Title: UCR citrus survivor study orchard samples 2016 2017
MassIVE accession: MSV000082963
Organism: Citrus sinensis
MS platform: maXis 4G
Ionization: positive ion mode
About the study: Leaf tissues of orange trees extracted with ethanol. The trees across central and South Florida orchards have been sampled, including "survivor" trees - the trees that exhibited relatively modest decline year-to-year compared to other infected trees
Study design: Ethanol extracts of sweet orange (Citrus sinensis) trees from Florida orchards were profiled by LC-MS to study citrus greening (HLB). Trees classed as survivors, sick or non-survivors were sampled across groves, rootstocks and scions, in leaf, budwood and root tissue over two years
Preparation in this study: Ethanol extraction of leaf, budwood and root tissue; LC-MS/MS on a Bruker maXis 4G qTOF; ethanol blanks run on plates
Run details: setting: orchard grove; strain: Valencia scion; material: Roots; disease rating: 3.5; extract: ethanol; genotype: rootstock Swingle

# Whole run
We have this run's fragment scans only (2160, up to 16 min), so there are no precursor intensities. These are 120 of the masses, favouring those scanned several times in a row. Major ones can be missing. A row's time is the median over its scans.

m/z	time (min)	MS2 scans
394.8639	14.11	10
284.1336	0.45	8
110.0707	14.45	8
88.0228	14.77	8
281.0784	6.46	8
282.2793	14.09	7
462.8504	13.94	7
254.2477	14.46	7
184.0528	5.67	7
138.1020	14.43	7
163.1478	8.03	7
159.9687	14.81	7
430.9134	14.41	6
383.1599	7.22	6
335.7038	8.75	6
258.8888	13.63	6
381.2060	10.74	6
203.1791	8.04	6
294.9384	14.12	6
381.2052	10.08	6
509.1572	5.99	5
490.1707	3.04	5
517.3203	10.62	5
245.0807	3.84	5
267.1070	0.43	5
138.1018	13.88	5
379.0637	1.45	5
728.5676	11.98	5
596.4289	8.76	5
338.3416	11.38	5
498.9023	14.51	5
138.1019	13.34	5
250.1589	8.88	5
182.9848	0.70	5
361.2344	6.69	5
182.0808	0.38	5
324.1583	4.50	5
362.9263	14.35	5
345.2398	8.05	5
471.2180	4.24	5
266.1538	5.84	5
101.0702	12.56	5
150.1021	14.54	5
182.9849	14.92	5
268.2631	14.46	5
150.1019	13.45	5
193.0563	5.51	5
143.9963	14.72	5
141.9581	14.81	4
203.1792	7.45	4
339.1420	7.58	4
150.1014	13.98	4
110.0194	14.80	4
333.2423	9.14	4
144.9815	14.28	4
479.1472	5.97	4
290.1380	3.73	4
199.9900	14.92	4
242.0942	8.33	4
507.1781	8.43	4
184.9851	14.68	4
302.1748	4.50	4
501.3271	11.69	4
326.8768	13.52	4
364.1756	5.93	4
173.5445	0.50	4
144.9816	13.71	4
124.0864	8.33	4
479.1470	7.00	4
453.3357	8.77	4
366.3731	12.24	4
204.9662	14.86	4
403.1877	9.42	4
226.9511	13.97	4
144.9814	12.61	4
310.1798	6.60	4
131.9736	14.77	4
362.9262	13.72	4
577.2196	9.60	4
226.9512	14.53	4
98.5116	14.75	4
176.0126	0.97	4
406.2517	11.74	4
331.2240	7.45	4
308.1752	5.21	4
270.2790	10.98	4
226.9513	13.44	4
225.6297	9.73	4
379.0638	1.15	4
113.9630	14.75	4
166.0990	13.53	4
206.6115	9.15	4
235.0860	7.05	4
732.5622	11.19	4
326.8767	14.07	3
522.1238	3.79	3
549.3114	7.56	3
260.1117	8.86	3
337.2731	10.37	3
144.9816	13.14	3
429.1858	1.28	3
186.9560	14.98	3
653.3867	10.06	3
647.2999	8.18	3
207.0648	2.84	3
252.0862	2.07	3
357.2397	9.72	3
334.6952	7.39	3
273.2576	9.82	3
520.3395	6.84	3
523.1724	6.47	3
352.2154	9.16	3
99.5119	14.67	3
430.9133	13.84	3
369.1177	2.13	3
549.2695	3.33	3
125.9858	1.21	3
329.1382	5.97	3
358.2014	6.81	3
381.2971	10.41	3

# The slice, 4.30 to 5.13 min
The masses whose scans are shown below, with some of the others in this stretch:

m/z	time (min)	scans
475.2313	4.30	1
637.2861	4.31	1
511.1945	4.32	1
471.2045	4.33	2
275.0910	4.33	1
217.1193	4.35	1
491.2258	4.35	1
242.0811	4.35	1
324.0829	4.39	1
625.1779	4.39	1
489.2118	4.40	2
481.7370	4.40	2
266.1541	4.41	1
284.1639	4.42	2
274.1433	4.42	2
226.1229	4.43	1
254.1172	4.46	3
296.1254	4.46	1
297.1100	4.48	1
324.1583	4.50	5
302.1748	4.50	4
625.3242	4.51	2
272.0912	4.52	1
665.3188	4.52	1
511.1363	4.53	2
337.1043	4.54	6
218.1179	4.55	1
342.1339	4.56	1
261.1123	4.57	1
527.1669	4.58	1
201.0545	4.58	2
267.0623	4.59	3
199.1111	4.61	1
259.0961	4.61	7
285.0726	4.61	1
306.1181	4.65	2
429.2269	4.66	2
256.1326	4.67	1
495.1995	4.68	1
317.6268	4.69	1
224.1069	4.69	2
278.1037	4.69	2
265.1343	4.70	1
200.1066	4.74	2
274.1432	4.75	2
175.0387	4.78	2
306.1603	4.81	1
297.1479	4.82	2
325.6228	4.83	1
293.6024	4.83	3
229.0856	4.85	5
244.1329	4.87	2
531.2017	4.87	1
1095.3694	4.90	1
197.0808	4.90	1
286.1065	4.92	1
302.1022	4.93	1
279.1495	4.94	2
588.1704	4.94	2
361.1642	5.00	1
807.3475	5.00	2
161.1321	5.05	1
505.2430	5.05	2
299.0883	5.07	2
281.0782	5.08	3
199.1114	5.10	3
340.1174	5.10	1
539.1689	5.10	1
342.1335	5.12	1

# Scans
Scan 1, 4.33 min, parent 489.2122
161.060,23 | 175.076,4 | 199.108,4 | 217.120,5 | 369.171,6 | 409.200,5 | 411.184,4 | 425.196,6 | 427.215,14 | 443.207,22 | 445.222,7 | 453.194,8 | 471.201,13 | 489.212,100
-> Likely formula C26H32O9 ([M+H]+, ion C26H33O9+).
Assigned peaks: 489.212 = precursor; 471.201 = C26H31O8+ (loss of H2O); 453.194 = C26H29O7+ (loss of 2 H2O); 445.222 = C25H33O7+ (loss of CO2); 443.207 = C25H31O7+ (loss of CH2O2); 425.196 = C25H29O6+ (loss of CH2O2 + H2O); 409.200 = C25H29O5+ (loss of CH4O4); 369.171 = C22H25O5+; 175.076 = C11H11O2+; 161.060 = C10H9O2+

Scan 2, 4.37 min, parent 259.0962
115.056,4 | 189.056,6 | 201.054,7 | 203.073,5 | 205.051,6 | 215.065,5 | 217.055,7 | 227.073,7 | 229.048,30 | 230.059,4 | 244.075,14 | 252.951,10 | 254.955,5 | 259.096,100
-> Tentatively Xanthoxyletin, COc1c2c(cc3oc(=O)ccc13)OC(C)(C)C=C2 or a related isomer (C15H14O4, [M+H]+).

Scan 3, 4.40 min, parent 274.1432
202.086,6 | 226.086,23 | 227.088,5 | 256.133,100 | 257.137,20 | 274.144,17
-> Likely formula C16H19NO3 ([M+H]+, ion C16H20NO3+). Class: Quinolines and derivatives.
Assigned peaks: 274.144 = precursor; 256.133 = C16H18NO2+ (loss of H2O); 226.086 = C14H12NO2+; 202.086 = C12H12NO2+ (loss of C4H8O)
Possible structures for C16H19NO3 [M+H]+ (probability): COc1c(C=CC(C)(C)O)c(=O)n(C)c2ccccc12: 0.45; not listed: 0.55

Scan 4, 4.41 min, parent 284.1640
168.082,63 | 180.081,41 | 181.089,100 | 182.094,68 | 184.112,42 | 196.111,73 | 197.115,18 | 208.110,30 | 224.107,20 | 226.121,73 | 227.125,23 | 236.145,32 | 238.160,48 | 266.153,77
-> Ion formula C18H22NO2+; adduct and structure open.
Assigned peaks: 266.153 = C18H20NO+ (loss of H2O); 238.160 = C17H20N+ (loss of CH2O2); 236.145 = C17H18N+ (loss of CH4O2); 226.121 = C15H16NO+ (loss of C3H6O); 224.107 = C15H14NO+ (loss of C3H8O); 208.110 = C15H14N+ (loss of C3H8O2); 196.111 = C14H14N+ (loss of C4H8O2); 184.112 = C13H14N+; 180.081 = C13H10N+

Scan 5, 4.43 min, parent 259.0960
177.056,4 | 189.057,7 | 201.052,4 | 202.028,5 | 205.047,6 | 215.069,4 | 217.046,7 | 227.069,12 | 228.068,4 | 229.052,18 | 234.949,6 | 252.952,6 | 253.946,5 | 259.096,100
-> Likely formula C15H14O4 ([M+H]+, ion C15H15O4+).

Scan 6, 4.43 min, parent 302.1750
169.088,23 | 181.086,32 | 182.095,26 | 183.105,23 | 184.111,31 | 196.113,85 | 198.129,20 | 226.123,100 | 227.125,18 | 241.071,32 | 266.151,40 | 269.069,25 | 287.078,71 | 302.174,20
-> Likely formula C18H23NO3 ([M+H]+, ion C18H24NO3+).
Assigned peaks: 302.174 = precursor; 226.123 = C15H16NO+ (loss of C3H8O2); 196.113 = C14H14N+; 184.111 = C13H14N+; 182.095 = C13H12N+; 181.086 = C10H13O3+

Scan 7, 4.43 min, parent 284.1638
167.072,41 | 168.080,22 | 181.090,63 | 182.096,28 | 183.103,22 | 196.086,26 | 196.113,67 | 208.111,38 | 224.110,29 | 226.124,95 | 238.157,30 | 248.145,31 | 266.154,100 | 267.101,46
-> Elutes with scan 6, and the two masses fit one molecule, C18H23NO3, as [M+H]+ there and [M+H-H2O]+ here. So this ion is probably C18H22NO2+.
Assigned peaks: 266.154 = C18H20NO+ (loss of H2O); 248.145 = C18H18N+ (loss of 2 H2O); 238.157 = C17H20N+ (loss of CH2O2); 226.124 = C15H16NO+ (loss of C3H6O); 208.111 = C15H14N+ (loss of C3H8O2); 196.113 = C14H14N+ (loss of C4H8O2); 182.096 = C13H12N+; 168.080 = C12H10N+

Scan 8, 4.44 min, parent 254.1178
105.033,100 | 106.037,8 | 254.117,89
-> Ion formula C16H16NO2+; adduct and structure open.
Assigned peaks: 254.117 = precursor; 105.033 = C7H5O+

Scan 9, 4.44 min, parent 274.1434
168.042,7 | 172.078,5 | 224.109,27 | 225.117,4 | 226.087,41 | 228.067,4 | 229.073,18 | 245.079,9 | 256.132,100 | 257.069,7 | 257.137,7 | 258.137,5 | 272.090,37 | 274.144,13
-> Likely formula C16H19NO3 ([M+H]+, ion C16H20NO3+). A better scan would help confirm this.
Assigned peaks: 274.144 = precursor; 256.132 = C16H18NO2+ (loss of H2O); 226.087 = C14H12NO2+

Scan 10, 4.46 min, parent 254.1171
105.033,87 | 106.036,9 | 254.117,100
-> Ion formula C16H16NO2+; adduct and structure open.
Assigned peaks: 254.117 = precursor; 105.033 = C7H5O+

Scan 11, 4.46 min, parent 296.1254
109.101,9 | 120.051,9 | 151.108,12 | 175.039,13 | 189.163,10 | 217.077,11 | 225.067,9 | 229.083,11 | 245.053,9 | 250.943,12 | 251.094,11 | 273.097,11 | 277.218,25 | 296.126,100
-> Comes out with scan 3, and the two masses fit one molecule, C16H19NO3, as [M+H]+ there and [M+Na]+ here. So this ion is probably C16H19NNaO3+.

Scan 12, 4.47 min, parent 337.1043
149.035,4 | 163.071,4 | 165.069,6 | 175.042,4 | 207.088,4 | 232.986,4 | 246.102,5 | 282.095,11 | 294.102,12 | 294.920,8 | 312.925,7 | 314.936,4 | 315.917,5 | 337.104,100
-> Tentative composition C18H18NaO5+. This ion alone may not settle the call.

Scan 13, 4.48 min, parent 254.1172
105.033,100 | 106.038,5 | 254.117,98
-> Ion formula C16H16NO2+; adduct and structure open. A better scan would help confirm this.
Assigned peaks: 254.117 = precursor; 105.033 = C7H5O+

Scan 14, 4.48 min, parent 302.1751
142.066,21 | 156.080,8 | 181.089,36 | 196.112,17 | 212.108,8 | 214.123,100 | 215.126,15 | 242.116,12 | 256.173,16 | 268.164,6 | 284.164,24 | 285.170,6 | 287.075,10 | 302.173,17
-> Likely formula C18H23NO3 ([M+H]+, ion C18H24NO3+). Class: Indoles and derivatives.
Assigned peaks: 302.173 = precursor; 284.164 = C18H22NO2+ (loss of H2O); 242.116 = C15H16NO2+ (loss of C3H8O); 214.123 = C14H16NO+ (loss of C4H8O2); 212.108 = C14H14NO+ (loss of C4H10O2); 196.112 = C14H14N+; 156.080 = C11H10N+; 142.066 = C10H8N+

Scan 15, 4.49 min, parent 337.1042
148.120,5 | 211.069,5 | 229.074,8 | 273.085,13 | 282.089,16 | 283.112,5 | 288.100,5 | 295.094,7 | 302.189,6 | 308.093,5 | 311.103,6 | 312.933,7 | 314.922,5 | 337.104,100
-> Tentative composition C18H18NaO5+. This ion alone may not settle the call.

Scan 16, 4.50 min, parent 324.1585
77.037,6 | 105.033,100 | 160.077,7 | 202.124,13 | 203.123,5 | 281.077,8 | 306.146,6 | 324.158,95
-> Comes out with scan 6, and the two masses fit one molecule, C18H23NO3, as [M+H]+ there and [M+Na]+ here. Going by this scan only: Likely formula C20H21NO3 ([M+H]+, ion C20H22NO3+). A better scan would help confirm this.
Assigned peaks: 324.158 = precursor; 306.146 = C20H20NO2+ (loss of H2O); 202.124 = C13H16NO+; 160.077 = C10H10NO+; 105.033 = C7H5O+

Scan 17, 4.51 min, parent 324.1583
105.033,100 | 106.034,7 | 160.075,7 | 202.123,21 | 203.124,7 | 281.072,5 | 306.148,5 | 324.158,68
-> Elutes with scan 6, and together they fit one molecule, C18H23NO3, as [M+H]+ there and [M+Na]+ here. That would make the ion C18H23NNaO3+.
Assigned peaks: 324.158 = precursor; 306.148 = C18H21NNaO2+ (loss of H2O); 202.123 = C13H16NO+; 160.075 = C10H10NO+; 105.033 = C7H5O+

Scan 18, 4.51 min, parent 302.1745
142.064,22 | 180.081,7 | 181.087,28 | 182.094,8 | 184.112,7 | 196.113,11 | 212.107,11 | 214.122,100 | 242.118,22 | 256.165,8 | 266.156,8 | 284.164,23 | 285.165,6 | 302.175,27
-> Likely formula C18H23NO3 ([M+H]+, ion C18H24NO3+). Class: Indoles and derivatives.
Assigned peaks: 302.175 = precursor; 284.164 = C18H22NO2+ (loss of H2O); 242.118 = C15H16NO2+ (loss of C3H8O); 214.122 = C14H16NO+ (loss of C4H8O2); 212.107 = C14H14NO+ (loss of C4H10O2); 196.113 = C14H14N+; 184.112 = C13H14N+; 142.064 = C10H8N+

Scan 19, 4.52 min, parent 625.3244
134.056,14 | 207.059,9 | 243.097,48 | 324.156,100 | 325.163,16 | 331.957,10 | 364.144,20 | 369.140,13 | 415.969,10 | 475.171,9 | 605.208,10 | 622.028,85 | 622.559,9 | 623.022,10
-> Appears at about the same time as scan 6, and together they fit one molecule, C18H23NO3, as [M+H]+ there and [2M+Na]+ here. The ion is then C36H46N2NaO6+.
Assigned peaks: 369.140 = C18H22N2NaO5+; 134.056 = C6H9NNaO+

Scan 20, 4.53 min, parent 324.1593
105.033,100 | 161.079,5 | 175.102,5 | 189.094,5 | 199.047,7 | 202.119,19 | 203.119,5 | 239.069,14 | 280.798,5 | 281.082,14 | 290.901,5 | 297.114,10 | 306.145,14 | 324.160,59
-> Comes out with scan 6, and together they fit one molecule, C18H23NO3, as [M+H]+ there and [M+Na]+ here. So this ion is probably C18H23NNaO3+.
Assigned peaks: 324.160 = precursor; 306.145 = C18H21NNaO2+ (loss of H2O); 239.069 = C13H12NaO3+ (loss of C5H11N); 202.119 = C11H17NNaO+; 105.033 = C7H5O+

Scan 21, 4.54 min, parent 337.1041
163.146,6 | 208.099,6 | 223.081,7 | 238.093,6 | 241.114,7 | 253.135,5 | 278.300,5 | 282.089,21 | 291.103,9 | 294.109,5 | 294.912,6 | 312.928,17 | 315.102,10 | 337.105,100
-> Ion formula C18H18NaO5+; adduct and structure open. This ion alone may not settle the call.

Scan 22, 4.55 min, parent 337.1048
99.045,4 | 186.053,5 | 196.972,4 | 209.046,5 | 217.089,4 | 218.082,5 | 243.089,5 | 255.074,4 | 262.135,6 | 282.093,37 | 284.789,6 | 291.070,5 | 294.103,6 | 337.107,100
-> Ion formula C18H18NaO5+; adduct and structure open. This ion alone may not settle the call.

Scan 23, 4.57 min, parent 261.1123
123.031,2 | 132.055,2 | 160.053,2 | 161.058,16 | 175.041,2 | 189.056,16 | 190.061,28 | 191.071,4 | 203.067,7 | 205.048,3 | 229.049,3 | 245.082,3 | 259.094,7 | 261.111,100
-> Likely formula C15H16O4 ([M+H]+, ion C15H17O4+). Class: Coumarins and derivatives.
Assigned peaks: 261.111 = precursor; 245.082 = C14H13O4+ (loss of CH4); 205.048 = C11H9O4+ (loss of C4H8); 191.071 = C11H11O3+ (loss of C4H6O); 189.056 = C11H9O3+ (loss of C4H8O); 161.058 = C10H9O2+
Possible structures for C15H16O4 [M+H]+ (probability): COc1cc2oc(=O)ccc2cc1CC1OC1(C)C: 0.06; COc1cc2oc(=O)ccc2cc1CC(=O)C(C)C: 0.04; not listed: 0.90

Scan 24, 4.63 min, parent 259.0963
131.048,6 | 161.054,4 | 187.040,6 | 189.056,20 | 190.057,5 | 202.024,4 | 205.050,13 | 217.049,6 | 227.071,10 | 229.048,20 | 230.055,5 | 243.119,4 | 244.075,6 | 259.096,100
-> Ion formula C15H15O4+; adduct and structure open.
Assigned peaks: 259.096 = precursor; 229.048 = C13H9O4+ (loss of C2H6); 227.071 = C14H11O3+ (loss of CH4O); 217.049 = C12H9O4+ (loss of C3H6); 205.050 = C11H9O4+ (loss of C4H6); 189.056 = C11H9O3+ (loss of C4H6O); 187.040 = C11H7O3+ (loss of C4H8O); 131.048 = C9H7O+

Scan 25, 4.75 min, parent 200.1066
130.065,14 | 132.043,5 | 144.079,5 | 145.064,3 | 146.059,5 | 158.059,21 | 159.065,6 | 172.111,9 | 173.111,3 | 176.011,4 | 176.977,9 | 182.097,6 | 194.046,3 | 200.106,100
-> Ion formula C13H14NO+; adduct and structure open.
Assigned peaks: 200.106 = precursor; 182.097 = C13H12N+ (loss of H2O); 172.111 = C12H14N+ (loss of CO); 158.059 = C10H8NO+ (loss of C3H6); 146.059 = C9H8NO+ (loss of C4H6); 145.064 = C10H9O+ (loss of C3H5N); 130.065 = C9H8N+ (loss of C4H6O)
Possible structures for C13H13NO [M+H]+ (probability): 1,2,3,4-Tetrahydro-acridin-9-ol, Oc1c2c(nc3ccccc13)CCCC2: 0.13; 3-(3'-Methyl-2'-butenylidene)-2-indolinone, CC(C)=CC=C1C(=O)Nc2ccccc21: 0.04; not listed: 0.83

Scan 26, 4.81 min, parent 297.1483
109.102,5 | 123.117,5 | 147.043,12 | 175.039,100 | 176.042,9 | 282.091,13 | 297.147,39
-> Ion formula C19H21O3+; adduct and structure open.
Assigned peaks: 297.147 = precursor; 175.039 = C10H7O3+; 147.043 = C9H7O2+; 123.117 = C9H15+; 109.102 = C8H13+

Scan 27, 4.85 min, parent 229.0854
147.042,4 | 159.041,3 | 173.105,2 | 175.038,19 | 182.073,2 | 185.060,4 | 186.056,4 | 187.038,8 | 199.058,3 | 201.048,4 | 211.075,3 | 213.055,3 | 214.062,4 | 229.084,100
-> Ion formula C14H13O3+; adduct and structure open.
Assigned peaks: 229.084 = precursor; 213.055 = C13H9O3+ (loss of CH4); 211.075 = C14H11O2+ (loss of H2O); 187.038 = C11H7O3+ (loss of C3H6); 185.060 = C12H9O2+ (loss of C2H4O); 175.038 = C10H7O3+ (loss of C4H6)

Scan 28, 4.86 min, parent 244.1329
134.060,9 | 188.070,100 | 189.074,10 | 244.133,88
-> Likely formula C15H17NO2 ([M+H]+, ion C15H18NO2+). Class: Quinolines and derivatives.
Assigned peaks: 244.133 = precursor; 188.070 = C11H10NO2+ (loss of C4H8); 134.060 = C8H8NO+
Possible structures for C15H17NO2 [M+H]+ (probability): Cn1c(=O)c2c(c3ccccc31)OC(C)(C)CC2: 0.20; not listed: 0.80

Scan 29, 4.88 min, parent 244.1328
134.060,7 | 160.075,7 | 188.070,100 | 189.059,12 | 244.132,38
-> Likely formula C15H17NO2 ([M+H]+, ion C15H18NO2+). Class: Quinolines and derivatives.
Assigned peaks: 244.132 = precursor; 188.070 = C11H10NO2+ (loss of C4H8); 160.075 = C10H10NO+ (loss of C5H8O); 134.060 = C8H8NO+

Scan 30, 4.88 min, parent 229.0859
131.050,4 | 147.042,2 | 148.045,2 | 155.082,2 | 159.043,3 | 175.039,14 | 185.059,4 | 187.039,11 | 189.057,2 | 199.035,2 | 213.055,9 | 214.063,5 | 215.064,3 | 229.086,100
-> Likely formula C14H12O3 ([M+H]+, ion C14H13O3+).
Assigned peaks: 229.086 = precursor; 213.055 = C13H9O3+ (loss of CH4); 187.039 = C11H7O3+ (loss of C3H6); 185.059 = C12H9O2+ (loss of C2H4O); 175.039 = C10H7O3+ (loss of C4H6); 159.043 = C10H7O2+ (loss of C4H6O); 131.050 = C9H7O+ (loss of C5H6O2)
Possible structures for C14H12O3 [M+H]+ (probability): Seselin, CC1(C)C=Cc2c(ccc3ccc(=O)oc23)O1: 0.18; Xanthyletin, CC1(C)C=Cc2cc3ccc(=O)oc3cc2O1: 0.11; not listed: 0.71

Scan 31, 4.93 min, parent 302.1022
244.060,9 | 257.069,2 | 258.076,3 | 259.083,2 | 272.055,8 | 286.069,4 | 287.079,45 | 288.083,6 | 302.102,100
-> Likely formula C16H15NO5 ([M+H]+, ion C16H16NO5+). Class: Quinolines and derivatives.
Assigned peaks: 302.102 = precursor; 286.069 = C15H12NO5+ (loss of CH4); 272.055 = C14H10NO5+ (loss of C2H6); 258.076 = C14H12NO4+ (loss of C2H4O); 244.060 = C13H10NO4+ (loss of C3H6O)
Possible structures for C16H15NO5 [M+H]+ (probability): Citpressine I, COc1cc(O)c2c(=O)c3ccc(O)c(OC)c3n(C)c2c1: 0.32; grandisine I, COc1cc(O)c2c(=O)c3ccc(OC)c(O)c3n(C)c2c1: 0.09; not listed: 0.59

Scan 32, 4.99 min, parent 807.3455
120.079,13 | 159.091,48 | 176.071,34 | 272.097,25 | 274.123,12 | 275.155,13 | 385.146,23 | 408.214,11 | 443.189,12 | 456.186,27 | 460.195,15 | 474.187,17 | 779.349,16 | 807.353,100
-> Losses from the precursor: CO to 779.349. No formula scored well. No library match.

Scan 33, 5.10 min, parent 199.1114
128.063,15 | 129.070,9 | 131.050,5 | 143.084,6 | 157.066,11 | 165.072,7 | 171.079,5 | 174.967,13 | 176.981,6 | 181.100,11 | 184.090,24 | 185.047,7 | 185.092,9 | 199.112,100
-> Ion formula C14H15O+; adduct and structure open.
Assigned peaks: 199.112 = precursor; 181.100 = C14H13+ (loss of H2O); 171.079 = C12H11O+ (loss of C2H4); 157.066 = C11H9O+ (loss of C3H6); 143.084 = C11H11+ (loss of C3H4O); 131.050 = C9H7O+ (loss of C5H8); 129.070 = C10H9+ (loss of C4H6O)
Possible structures for C14H14O [M+H]+ (probability): 2,3-dimethyl-1,4-dihydrodibenzofuran, CC1=C(C)Cc2c(oc3ccccc23)C1: 0.04; 3,8-dimethyl-2,3-dihydrodibenzofuran, Cc1ccc2oc3c(c2c1)=CCC(C)C=3: 0.03; 7-ethyl-9H-benzo[7]annulene-2-carbaldehyde, CCC1=CCc2cc(C=O)ccc2C=C1: 0.03; not listed: 0.90

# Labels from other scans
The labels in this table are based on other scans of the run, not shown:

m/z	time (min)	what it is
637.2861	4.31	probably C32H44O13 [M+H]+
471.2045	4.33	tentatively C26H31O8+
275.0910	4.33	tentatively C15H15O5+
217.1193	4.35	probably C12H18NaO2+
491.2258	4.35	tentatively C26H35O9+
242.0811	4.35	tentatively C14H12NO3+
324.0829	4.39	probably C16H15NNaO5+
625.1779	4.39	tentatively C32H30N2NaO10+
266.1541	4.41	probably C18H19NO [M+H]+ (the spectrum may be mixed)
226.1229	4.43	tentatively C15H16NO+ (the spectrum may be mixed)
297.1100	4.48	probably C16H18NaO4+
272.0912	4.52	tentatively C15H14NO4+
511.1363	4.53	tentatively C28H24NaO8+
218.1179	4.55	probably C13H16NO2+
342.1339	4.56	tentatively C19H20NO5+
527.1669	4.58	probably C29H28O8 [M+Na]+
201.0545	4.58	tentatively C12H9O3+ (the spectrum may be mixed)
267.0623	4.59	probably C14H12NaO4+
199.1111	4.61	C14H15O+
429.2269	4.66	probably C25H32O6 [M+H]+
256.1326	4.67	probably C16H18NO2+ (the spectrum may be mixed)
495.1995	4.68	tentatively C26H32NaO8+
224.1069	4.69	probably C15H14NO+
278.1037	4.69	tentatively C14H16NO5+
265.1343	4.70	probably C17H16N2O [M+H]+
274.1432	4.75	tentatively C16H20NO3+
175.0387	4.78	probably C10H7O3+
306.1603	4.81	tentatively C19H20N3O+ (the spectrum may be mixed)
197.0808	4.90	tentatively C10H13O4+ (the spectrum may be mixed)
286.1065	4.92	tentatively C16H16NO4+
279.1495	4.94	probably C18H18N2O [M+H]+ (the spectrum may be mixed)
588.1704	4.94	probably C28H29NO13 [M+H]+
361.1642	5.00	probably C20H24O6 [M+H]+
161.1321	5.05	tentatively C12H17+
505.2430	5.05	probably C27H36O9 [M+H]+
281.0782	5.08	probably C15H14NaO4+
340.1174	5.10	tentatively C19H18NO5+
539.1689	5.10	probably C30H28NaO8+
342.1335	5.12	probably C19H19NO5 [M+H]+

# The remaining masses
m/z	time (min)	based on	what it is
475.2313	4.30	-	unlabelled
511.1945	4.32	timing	probably [M+Na]+ of the molecule that gives 489.2118 (C26H32O9)
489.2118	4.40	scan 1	probably C26H32O9 [M+H]+
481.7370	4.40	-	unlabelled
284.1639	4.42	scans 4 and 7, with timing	probably [M+H-H2O]+ of the molecule that gives 302.1748 (C18H23NO3)
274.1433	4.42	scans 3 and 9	probably C16H19NO3 [M+H]+
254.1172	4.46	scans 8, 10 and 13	C16H16NO2+
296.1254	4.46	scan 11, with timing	probably [M+Na]+ of the molecule that gives 274.1433 (C16H19NO3)
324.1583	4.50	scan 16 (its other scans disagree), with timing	probably C20H21NO3 [M+H]+, though it may just be [M+Na]+ of the molecule that gives 302.1748 (C18H23NO3)
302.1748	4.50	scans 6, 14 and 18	probably C18H23NO3 [M+H]+
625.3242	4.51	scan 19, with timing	probably [2M+Na]+ of the molecule that gives 302.1748 (C18H23NO3)
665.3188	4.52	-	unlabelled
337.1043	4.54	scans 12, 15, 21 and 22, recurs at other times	tentatively C18H18NaO5+ (perhaps background, or a peak's tail)
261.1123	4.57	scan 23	probably C15H16O4 [M+H]+
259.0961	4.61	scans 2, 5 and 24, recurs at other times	tentatively Xanthoxyletin or an isomer, C15H14O4 [M+H]+ (perhaps background, or a peak's tail)
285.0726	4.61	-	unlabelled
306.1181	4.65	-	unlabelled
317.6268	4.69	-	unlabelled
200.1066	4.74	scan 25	C13H14NO+
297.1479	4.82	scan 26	C19H21O3+
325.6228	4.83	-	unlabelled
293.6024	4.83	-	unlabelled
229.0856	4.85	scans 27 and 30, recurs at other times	probably C14H12O3 [M+H]+ (perhaps background, or a peak's tail)
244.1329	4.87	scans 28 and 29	probably C15H17NO2 [M+H]+
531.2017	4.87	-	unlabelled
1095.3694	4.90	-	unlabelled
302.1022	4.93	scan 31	probably C16H15NO5 [M+H]+
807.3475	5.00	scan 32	unlabelled
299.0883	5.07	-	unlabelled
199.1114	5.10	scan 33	C14H15O+

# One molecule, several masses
- At 4.40 min, 2 masses probably come from one molecule, C26H32O9: 489.2118 [M+H]+ and 511.1945 [M+Na]+.
- At 4.42 min, 2 masses probably come from one molecule, C16H19NO3: 274.1433 [M+H]+ and 296.1254 [M+Na]+.
- At 4.50 min, 3 masses probably come from one molecule, C18H23NO3: 302.1748 [M+H]+, 284.1639 [M+H-H2O]+ and 625.3242 [2M+Na]+.